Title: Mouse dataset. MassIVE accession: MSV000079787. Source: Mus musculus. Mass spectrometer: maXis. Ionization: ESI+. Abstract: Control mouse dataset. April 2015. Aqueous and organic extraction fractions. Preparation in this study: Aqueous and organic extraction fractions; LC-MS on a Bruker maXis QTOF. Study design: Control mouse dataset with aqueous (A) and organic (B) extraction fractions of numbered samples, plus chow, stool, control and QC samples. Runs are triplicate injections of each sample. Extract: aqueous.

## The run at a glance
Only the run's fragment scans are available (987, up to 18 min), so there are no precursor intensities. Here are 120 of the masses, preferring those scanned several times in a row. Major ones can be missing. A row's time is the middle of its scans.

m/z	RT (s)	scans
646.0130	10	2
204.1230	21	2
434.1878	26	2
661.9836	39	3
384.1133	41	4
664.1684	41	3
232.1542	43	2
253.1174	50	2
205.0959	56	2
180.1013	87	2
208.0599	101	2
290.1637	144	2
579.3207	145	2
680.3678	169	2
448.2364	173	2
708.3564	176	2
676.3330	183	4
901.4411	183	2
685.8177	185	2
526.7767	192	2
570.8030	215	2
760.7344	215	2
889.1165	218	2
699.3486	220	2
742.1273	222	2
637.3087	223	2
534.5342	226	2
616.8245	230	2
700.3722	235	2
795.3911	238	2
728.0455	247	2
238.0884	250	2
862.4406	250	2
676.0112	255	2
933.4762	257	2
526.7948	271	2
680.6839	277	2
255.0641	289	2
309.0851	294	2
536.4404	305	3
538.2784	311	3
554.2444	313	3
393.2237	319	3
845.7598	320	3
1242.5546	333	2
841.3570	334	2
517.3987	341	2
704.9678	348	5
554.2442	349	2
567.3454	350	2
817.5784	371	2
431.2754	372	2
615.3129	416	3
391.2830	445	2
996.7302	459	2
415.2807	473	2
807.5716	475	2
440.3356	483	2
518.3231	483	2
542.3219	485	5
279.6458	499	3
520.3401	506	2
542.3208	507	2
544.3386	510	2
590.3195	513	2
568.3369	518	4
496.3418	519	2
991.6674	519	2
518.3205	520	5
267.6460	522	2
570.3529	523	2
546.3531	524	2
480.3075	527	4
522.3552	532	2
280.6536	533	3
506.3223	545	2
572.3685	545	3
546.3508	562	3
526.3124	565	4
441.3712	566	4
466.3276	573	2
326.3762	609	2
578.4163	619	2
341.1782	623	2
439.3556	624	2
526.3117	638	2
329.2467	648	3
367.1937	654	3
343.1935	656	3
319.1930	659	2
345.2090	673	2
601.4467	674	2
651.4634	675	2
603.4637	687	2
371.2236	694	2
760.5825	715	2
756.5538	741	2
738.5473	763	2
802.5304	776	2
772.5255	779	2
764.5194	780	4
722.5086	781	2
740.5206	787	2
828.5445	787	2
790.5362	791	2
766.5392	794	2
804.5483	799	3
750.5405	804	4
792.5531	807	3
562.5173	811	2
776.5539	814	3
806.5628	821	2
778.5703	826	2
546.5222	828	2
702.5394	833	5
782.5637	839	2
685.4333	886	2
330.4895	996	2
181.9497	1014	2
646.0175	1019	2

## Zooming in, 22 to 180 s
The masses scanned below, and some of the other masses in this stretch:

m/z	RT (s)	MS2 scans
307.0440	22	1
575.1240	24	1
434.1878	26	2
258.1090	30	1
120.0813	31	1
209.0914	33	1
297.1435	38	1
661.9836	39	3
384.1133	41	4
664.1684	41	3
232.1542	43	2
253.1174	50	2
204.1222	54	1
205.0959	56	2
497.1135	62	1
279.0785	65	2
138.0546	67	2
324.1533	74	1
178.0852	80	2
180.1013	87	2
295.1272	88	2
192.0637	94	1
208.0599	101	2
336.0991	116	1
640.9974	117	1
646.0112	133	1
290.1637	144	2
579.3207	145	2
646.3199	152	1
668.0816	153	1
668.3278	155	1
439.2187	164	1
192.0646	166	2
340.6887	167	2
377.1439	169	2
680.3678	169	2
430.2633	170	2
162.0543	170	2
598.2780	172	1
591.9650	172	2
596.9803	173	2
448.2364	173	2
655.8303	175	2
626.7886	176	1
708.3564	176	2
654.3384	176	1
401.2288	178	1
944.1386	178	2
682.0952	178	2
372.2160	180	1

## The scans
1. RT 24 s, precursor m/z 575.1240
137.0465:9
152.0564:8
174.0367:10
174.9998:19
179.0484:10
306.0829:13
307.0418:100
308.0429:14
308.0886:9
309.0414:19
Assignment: No annotation.

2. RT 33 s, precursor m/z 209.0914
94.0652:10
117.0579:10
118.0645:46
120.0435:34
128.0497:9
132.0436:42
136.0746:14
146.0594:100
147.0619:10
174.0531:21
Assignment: Kynurenine, C10H12N2O3, [M+H]+, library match (level 2). SMILES Nc1ccccc1C(=O)CC(N)C(=O)O. Belongs to Organooxygen compounds.
Peak formulas, by exact mass: 94.0652: C6H8N+; 118.0645: C8H8N+; 120.0435: C7H6NO+; 128.0497: C9H6N+; 132.0436: C8H6NO+; 136.0746: C8H10NO+; 146.0594: C9H8NO+

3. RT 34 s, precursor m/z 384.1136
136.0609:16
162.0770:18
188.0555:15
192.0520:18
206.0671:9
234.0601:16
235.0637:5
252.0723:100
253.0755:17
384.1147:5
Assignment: C14H17N5O8, [M+H]+: S-N6-succinyladenosine or an isomer (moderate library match). O=C(O)CC(Nc1ncnc2c1ncn2C1OC(CO)C(O)C1O)C(=O)O. Class: Purine nucleosides.
Peak formulas, by exact mass: 162.0770: C7H8N5+; 206.0671: C8H8N5O2+; 252.0723: C9H10N5O4+; 384.1147: C14H18N5O8+ precursor

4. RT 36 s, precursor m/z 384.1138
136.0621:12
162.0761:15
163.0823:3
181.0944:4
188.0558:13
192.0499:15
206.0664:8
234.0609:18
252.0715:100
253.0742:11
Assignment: Tentative: S-N6-succinyladenosine (C14H17N5O8, [M+H]+), O=C(O)CC(Nc1ncnc2c1ncn2C1OC(CO)C(O)C1O)C(=O)O, or a close isomer. Belongs to Nucleosides, nucleotides, and analogues / Purine nucleosides.
Peak formulas, by exact mass: 136.0621: C5H6N5+; 252.0715: C9H10N5O4+

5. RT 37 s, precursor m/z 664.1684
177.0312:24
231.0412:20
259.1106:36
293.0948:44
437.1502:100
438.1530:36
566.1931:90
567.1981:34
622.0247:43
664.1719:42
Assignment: Losses from the precursor: H3PO4 to 566.1931.

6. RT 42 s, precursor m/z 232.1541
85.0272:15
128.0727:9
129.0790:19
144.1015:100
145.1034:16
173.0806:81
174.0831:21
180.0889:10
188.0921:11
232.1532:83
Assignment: Ion formula C11H22NO4+; adduct and structure open. (p = 0.97).
Peak formulas, by exact mass: 85.0272: C4H5O2+; 144.1015: C7H14NO2+; 173.0806: C8H13O4+; 188.0921: C8H14NO4+; 232.1532: C11H22NO4+ precursor

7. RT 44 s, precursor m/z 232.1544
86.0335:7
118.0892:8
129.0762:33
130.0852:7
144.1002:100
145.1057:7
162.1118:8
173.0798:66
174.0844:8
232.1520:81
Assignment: Ion formula probably C11H22NO4+.

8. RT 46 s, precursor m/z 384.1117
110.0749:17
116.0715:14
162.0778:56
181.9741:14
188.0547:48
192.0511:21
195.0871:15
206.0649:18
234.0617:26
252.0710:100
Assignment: [M+H]+ of C14H17N5O8; a weak lead is S-N6-succinyladenosine, O=C(O)CC(Nc1ncnc2c1ncn2C1OC(CO)C(O)C1O)C(=O)O or something close to it. This scan alone may not settle the call. (p = 0.70).
Peak formulas, by exact mass: 188.0547: C7H10NO5+; 192.0511: C7H6N5O2+; 195.0871: C8H11N4O2+; 206.0649: C7H12NO6+; 234.0617: C9H8N5O3+
Structure candidates for C14H17N5O8 [M+H]+, most likely first: S-N6-succinyladenosine, O=C(O)CC(Nc1ncnc2c1ncn2C1OC(CO)C(O)C1O)C(=O)O: 0.47; not listed: 0.53

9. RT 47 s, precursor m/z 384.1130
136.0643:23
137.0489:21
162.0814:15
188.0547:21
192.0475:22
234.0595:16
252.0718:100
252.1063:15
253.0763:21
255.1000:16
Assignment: [M+H]+ of C14H17N5O8; best candidate, uncertain: S-N6-succinyladenosine, O=C(O)CC(Nc1ncnc2c1ncn2C1OC(CO)C(O)C1O)C(=O)O. (p = 0.53).
Peak formulas, by exact mass: 188.0547: C7H10NO5+; 234.0595: C8H12NO7+; 252.0718: C9H10N5O4+
Structure candidates for C14H17N5O8 [M+H]+, most likely first: S-N6-succinyladenosine, O=C(O)CC(Nc1ncnc2c1ncn2C1OC(CO)C(O)C1O)C(=O)O: 0.53; not listed: 0.47

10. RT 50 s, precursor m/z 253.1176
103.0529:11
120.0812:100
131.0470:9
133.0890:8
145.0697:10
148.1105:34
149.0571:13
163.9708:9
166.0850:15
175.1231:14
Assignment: Ion C12H17N2O4+, likely [M+H]+ of C12H16N2O4; structure open. (p = 0.82). Likely class: Carboxylic acids and derivatives.
Peak formulas, by exact mass: 103.0529: C8H7+; 120.0812: C8H10N+; 166.0850: C9H12NO2+; 175.1231: C11H15N2+

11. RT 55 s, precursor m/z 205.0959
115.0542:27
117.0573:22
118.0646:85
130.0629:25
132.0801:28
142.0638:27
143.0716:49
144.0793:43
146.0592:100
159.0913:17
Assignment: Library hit: Tryptophan; C11H12N2O2; [M+H]+; C(=O)(O)C(N)Cc1c[nH]c2ccccc12. (Organoheterocyclic compounds / Indoles and derivatives).
Peak formulas, by exact mass: 115.0542: C9H7+; 117.0573: C8H7N+•; 118.0646: C8H8N+; 132.0801: C9H10N+; 142.0638: C10H8N+; 143.0716: C10H9N+•; 144.0793: C10H10N+; 146.0592: C9H8NO+; 159.0913: C10H11N2+ tryptophan immonium

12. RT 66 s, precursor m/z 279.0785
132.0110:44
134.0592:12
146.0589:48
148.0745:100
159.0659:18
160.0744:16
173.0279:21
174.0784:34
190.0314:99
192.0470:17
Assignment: [M+H]+ of C13H14N2O3S; best candidate, uncertain: O=C(O)C1CSC(Cc2c[nH]c3ccc(O)cc23)N1. (p = 0.62). Likely class: Carboxylic acids and derivatives.
Peak formulas, by exact mass: 132.0110: C4H6NO2S+; 134.0592: C8H8NO+; 146.0589: C9H8NO+; 148.0745: C9H10NO+; 160.0744: C10H10NO+; 173.0279: C10H7NS+•; 174.0784: C10H10N2O+•; 190.0314: C10H8NOS+; 192.0470: C10H10NOS+
Structure candidates for C13H14N2O3S [M+H]+, most likely first: O=C(O)C1CSC(Cc2c[nH]c3ccc(O)cc23)N1: 0.62; not listed: 0.38

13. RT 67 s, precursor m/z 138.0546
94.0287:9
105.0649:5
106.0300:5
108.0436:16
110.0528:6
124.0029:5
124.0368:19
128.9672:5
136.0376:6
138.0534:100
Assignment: Ion formula C7H8NO2+; adduct and structure open.

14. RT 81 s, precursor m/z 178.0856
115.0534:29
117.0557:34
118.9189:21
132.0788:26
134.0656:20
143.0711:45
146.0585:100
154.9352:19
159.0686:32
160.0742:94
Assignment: [M+H]+ of C10H11NO2; best candidate, uncertain: 5-Hydroxytryptophol, OCCc1c[nH]c2ccc(O)cc12.

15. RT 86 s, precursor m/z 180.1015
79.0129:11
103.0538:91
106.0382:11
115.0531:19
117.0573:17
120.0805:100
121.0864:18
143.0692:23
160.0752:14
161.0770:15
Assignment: Ion C10H14NO2+, likely [M+H]+ of C10H13NO2; structure open. (p = 0.85).
Peak formulas, by exact mass: 103.0538: C8H7+; 115.0531: C9H7+; 117.0573: C8H7N+•; 120.0805: C8H10N+

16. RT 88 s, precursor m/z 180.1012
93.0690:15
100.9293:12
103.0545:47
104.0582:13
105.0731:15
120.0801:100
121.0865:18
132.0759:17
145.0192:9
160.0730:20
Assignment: Ion C10H14NO2+, likely [M+H]+ of C10H13NO2; structure open. (p = 0.90).
Peak formulas, by exact mass: 93.0690: C7H9+; 103.0545: C8H7+; 120.0801: C8H10N+

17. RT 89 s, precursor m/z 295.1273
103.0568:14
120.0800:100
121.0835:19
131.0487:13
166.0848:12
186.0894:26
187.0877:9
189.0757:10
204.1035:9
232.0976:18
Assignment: Ion C14H19N2O5+, likely [M+H]+ of C14H18N2O5; structure open. (p = 0.96). Likely class: Carboxylic acids and derivatives.
Peak formulas, by exact mass: 120.0800: C8H10N+; 131.0487: C9H7O+; 166.0848: C9H12NO2+; 189.0757: C8H13O5+
Structure candidates for C14H18N2O5 [M+H]+, most likely first: Glutamylphenylalanine, NC(CCC(=O)NC(Cc1ccccc1)C(=O)O)C(=O)O: 0.38; not listed: 0.62

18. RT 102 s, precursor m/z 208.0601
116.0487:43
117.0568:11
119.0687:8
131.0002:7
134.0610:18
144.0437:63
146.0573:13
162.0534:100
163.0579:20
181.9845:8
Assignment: Ion formula C10H10NO4+; adduct and structure open. (p = 0.93).
Peak formulas, by exact mass: 116.0487: C8H6N+; 117.0568: C8H7N+•; 144.0437: C9H6NO+; 162.0534: C9H8NO2+

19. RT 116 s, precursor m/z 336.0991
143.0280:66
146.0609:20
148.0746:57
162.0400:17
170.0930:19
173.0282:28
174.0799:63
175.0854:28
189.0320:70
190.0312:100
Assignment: Ion formula probably C15H18N3O4S+. This scan alone may not settle the call. (p = 0.69).
Peak formulas, by exact mass: 148.0746: C9H10NO+; 173.0282: C10H7NS+•; 190.0312: C10H8NOS+
Structure candidates for C15H17N3O4S [M+H]+, most likely first: O=C(O)CNC(=O)C1CSC(Cc2c[nH]c3ccc(O)cc23)N1 (in silico): 0.11; not listed: 0.89

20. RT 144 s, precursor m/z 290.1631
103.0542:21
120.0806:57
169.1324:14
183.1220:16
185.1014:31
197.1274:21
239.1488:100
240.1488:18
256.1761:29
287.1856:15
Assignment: Losses from the precursor: H2S to 256.1761. Fragments with one fitting formula: 120.0806 C8H10N+, 103.0542 C8H7+. Commonly read as 120.0806 (phenylalanine immonium), though other structures fit.

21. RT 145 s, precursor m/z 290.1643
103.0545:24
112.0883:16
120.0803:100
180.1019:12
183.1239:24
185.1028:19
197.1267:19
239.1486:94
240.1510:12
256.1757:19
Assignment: Losses from the precursor: H2S to 256.1757. Fragments with one fitting formula: 103.0545 C8H7+.

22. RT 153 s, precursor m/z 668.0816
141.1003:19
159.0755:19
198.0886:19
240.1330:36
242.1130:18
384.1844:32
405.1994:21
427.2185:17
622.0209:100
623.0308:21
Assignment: Fragments with one fitting formula: 159.0755 C6H11N2O3+.

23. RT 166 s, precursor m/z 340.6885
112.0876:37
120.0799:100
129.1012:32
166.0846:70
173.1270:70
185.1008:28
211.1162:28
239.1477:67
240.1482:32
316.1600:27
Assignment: Fragments with one fitting formula: 120.0799 C8H10N+. Commonly read as 120.0799 (phenylalanine immonium), though other structures fit.

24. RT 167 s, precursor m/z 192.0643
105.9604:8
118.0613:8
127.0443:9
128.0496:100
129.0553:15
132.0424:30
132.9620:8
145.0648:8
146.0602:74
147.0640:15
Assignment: Ion C10H10NO3+, likely [M+H]+ of C10H9NO3; structure open. (p = 0.90).
Peak formulas, by exact mass: 128.0496: C9H6N+; 146.0602: C9H8NO+
Structure candidates for C10H9NO3 [M+H]+, most likely first: (2-oxo-2,3-dihydro-1H-indol-3-yl)acetic acid, O=C(O)CC1C(O)=Nc2ccccc21: 0.27; 5-hydroxyindole-3-acetic acid, O=C(O)Cc1c[nH]c2ccc(O)cc12: 0.04; not listed: 0.69

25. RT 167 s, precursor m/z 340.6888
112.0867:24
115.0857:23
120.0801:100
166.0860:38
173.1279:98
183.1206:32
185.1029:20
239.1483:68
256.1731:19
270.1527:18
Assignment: Fragments with one fitting formula: 120.0801 C8H10N+, 115.0857 C5H11N2O+. Commonly read as 120.0801 (phenylalanine immonium), though other structures fit.

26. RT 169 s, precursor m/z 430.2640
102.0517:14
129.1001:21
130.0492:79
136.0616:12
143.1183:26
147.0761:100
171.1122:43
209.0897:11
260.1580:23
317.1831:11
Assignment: Ion formula probably C19H36N5O6+. (p = 0.55).
Peak formulas, by exact mass: 130.0492: C5H8NO3+; 136.0616: C5H6N5+; 143.1183: C7H15N2O+; 147.0761: C5H11N2O3+; 171.1122: C8H15N2O2+; 260.1580: C11H22N3O4+

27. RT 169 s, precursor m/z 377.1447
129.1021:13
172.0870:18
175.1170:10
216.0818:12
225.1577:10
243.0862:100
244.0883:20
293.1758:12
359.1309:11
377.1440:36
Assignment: [M+H]+ of C17H20N4O6; best candidate, uncertain: Riboflavin, Cc1cc2nc3c(=O)[nH]c(=O)nc-3n(CC(O)C(O)C(O)CO)c2cc1C. (p = 0.58). Likely class: Pteridines and derivatives.
Peak formulas, by exact mass: 172.0870: C10H10N3+; 377.1440: C17H21N4O6+ precursor
Structure candidates for C17H20N4O6 [M+H]+, most likely first: Riboflavin, Cc1cc2nc3c(=O)[nH]c(=O)nc-3n(CC(O)C(O)C(O)CO)c2cc1C: 0.58; Cc1ccc2c(nc3c(=O)[nH]c(=O)nc-3n2CC(O)C(O)C(O)CO)c1C: 0.08; not listed: 0.34

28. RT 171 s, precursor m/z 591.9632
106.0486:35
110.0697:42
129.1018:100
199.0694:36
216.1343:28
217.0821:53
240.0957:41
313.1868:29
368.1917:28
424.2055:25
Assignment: Fragments with one fitting formula: 106.0486 C3H8NO3+.

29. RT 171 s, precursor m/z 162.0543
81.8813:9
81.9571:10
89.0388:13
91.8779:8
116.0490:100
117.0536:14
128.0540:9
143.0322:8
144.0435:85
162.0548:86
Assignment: Ion C9H8NO2+, likely [M+H]+ of C9H7NO2; structure open. (p = 0.93). Likely class: Quinolines and derivatives. This scan alone may not settle the call.
Peak formulas, by exact mass: 89.0388: C7H5+; 116.0490: C8H6N+; 144.0435: C9H6NO+; 162.0548: C9H8NO2+ precursor
Structure candidates for C9H7NO2 [M+H]+, most likely first: 2,8-Quinolinediol, O=c1ccc2cccc(O)c2[nH]1: 0.12; quinoline-2,6-diol, Oc1ccc2nc(O)ccc2c1: 0.04; Quinoline-4,8-diol, Oc1ccnc2c(O)cccc12: 0.04; not listed: 0.80

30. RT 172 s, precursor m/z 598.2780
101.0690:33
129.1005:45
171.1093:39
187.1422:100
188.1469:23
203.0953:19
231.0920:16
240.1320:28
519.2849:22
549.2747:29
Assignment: Unknown.

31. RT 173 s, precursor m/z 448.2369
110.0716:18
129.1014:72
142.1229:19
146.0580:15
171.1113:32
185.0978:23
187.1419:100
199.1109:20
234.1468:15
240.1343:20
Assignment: Fragments with one fitting formula: 142.1229 C8H16NO+.

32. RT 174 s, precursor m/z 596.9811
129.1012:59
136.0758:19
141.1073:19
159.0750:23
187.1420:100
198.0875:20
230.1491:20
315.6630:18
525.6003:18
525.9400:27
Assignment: Fragments with one fitting formula: 159.0750 C6H11N2O3+, 136.0758 C8H10NO+. Commonly read as 136.0758 (tyrosine immonium), though other structures fit.

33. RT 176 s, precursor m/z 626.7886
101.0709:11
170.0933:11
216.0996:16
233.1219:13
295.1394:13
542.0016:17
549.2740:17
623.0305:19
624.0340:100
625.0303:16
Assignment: Fragments with one fitting formula: 101.0709 C4H9N2O+.

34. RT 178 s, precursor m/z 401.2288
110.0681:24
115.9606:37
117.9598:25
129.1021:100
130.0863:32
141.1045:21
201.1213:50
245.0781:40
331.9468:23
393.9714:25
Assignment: Fragments with one fitting formula: 130.0863 C6H12NO2+.

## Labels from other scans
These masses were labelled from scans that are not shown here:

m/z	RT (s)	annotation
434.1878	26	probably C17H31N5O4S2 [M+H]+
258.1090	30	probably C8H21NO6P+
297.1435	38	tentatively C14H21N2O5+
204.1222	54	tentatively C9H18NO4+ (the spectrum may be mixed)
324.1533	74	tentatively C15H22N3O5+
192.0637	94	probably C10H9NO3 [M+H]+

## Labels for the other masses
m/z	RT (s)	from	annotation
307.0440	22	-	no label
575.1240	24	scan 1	no label
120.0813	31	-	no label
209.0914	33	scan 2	putatively Kynurenine, C10H12N2O3 [M+H]+
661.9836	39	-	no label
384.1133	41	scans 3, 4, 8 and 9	tentatively S-N6-succinyladenosine or an isomer, C14H17N5O8 [M+H]+
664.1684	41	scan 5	no label
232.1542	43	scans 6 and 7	C11H22NO4+
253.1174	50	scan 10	probably C12H16N2O4 [M+H]+
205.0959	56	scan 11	putatively Tryptophan, C11H12N2O2 [M+H]+
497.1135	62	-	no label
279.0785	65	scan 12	tentatively O=C(O)C1CSC(Cc2c[nH]c3ccc(O)cc23)N1, C13H14N2O3S [M+H]+
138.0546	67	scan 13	probably C7H8NO2+
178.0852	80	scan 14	tentatively 5-Hydroxytryptophol, C10H11NO2 [M+H]+
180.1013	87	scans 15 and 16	probably C10H13NO2 [M+H]+
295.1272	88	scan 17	probably C14H18N2O5 [M+H]+
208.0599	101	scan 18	C10H10NO4+
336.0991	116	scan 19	tentatively C15H18N3O4S+
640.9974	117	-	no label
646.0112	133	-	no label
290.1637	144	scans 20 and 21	no label
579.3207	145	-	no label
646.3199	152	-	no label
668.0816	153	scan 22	no label
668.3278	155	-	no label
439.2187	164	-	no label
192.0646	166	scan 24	probably C10H9NO3 [M+H]+
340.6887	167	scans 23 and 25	no label
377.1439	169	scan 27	tentatively Riboflavin, C17H20N4O6 [M+H]+
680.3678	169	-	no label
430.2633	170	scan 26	tentatively C19H36N5O6+
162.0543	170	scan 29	probably C9H7NO2 [M+H]+
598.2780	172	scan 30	no label
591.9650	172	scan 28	no label
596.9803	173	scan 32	no label
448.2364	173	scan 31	no label
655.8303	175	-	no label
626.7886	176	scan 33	no label
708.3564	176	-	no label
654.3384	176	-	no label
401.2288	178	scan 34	no label
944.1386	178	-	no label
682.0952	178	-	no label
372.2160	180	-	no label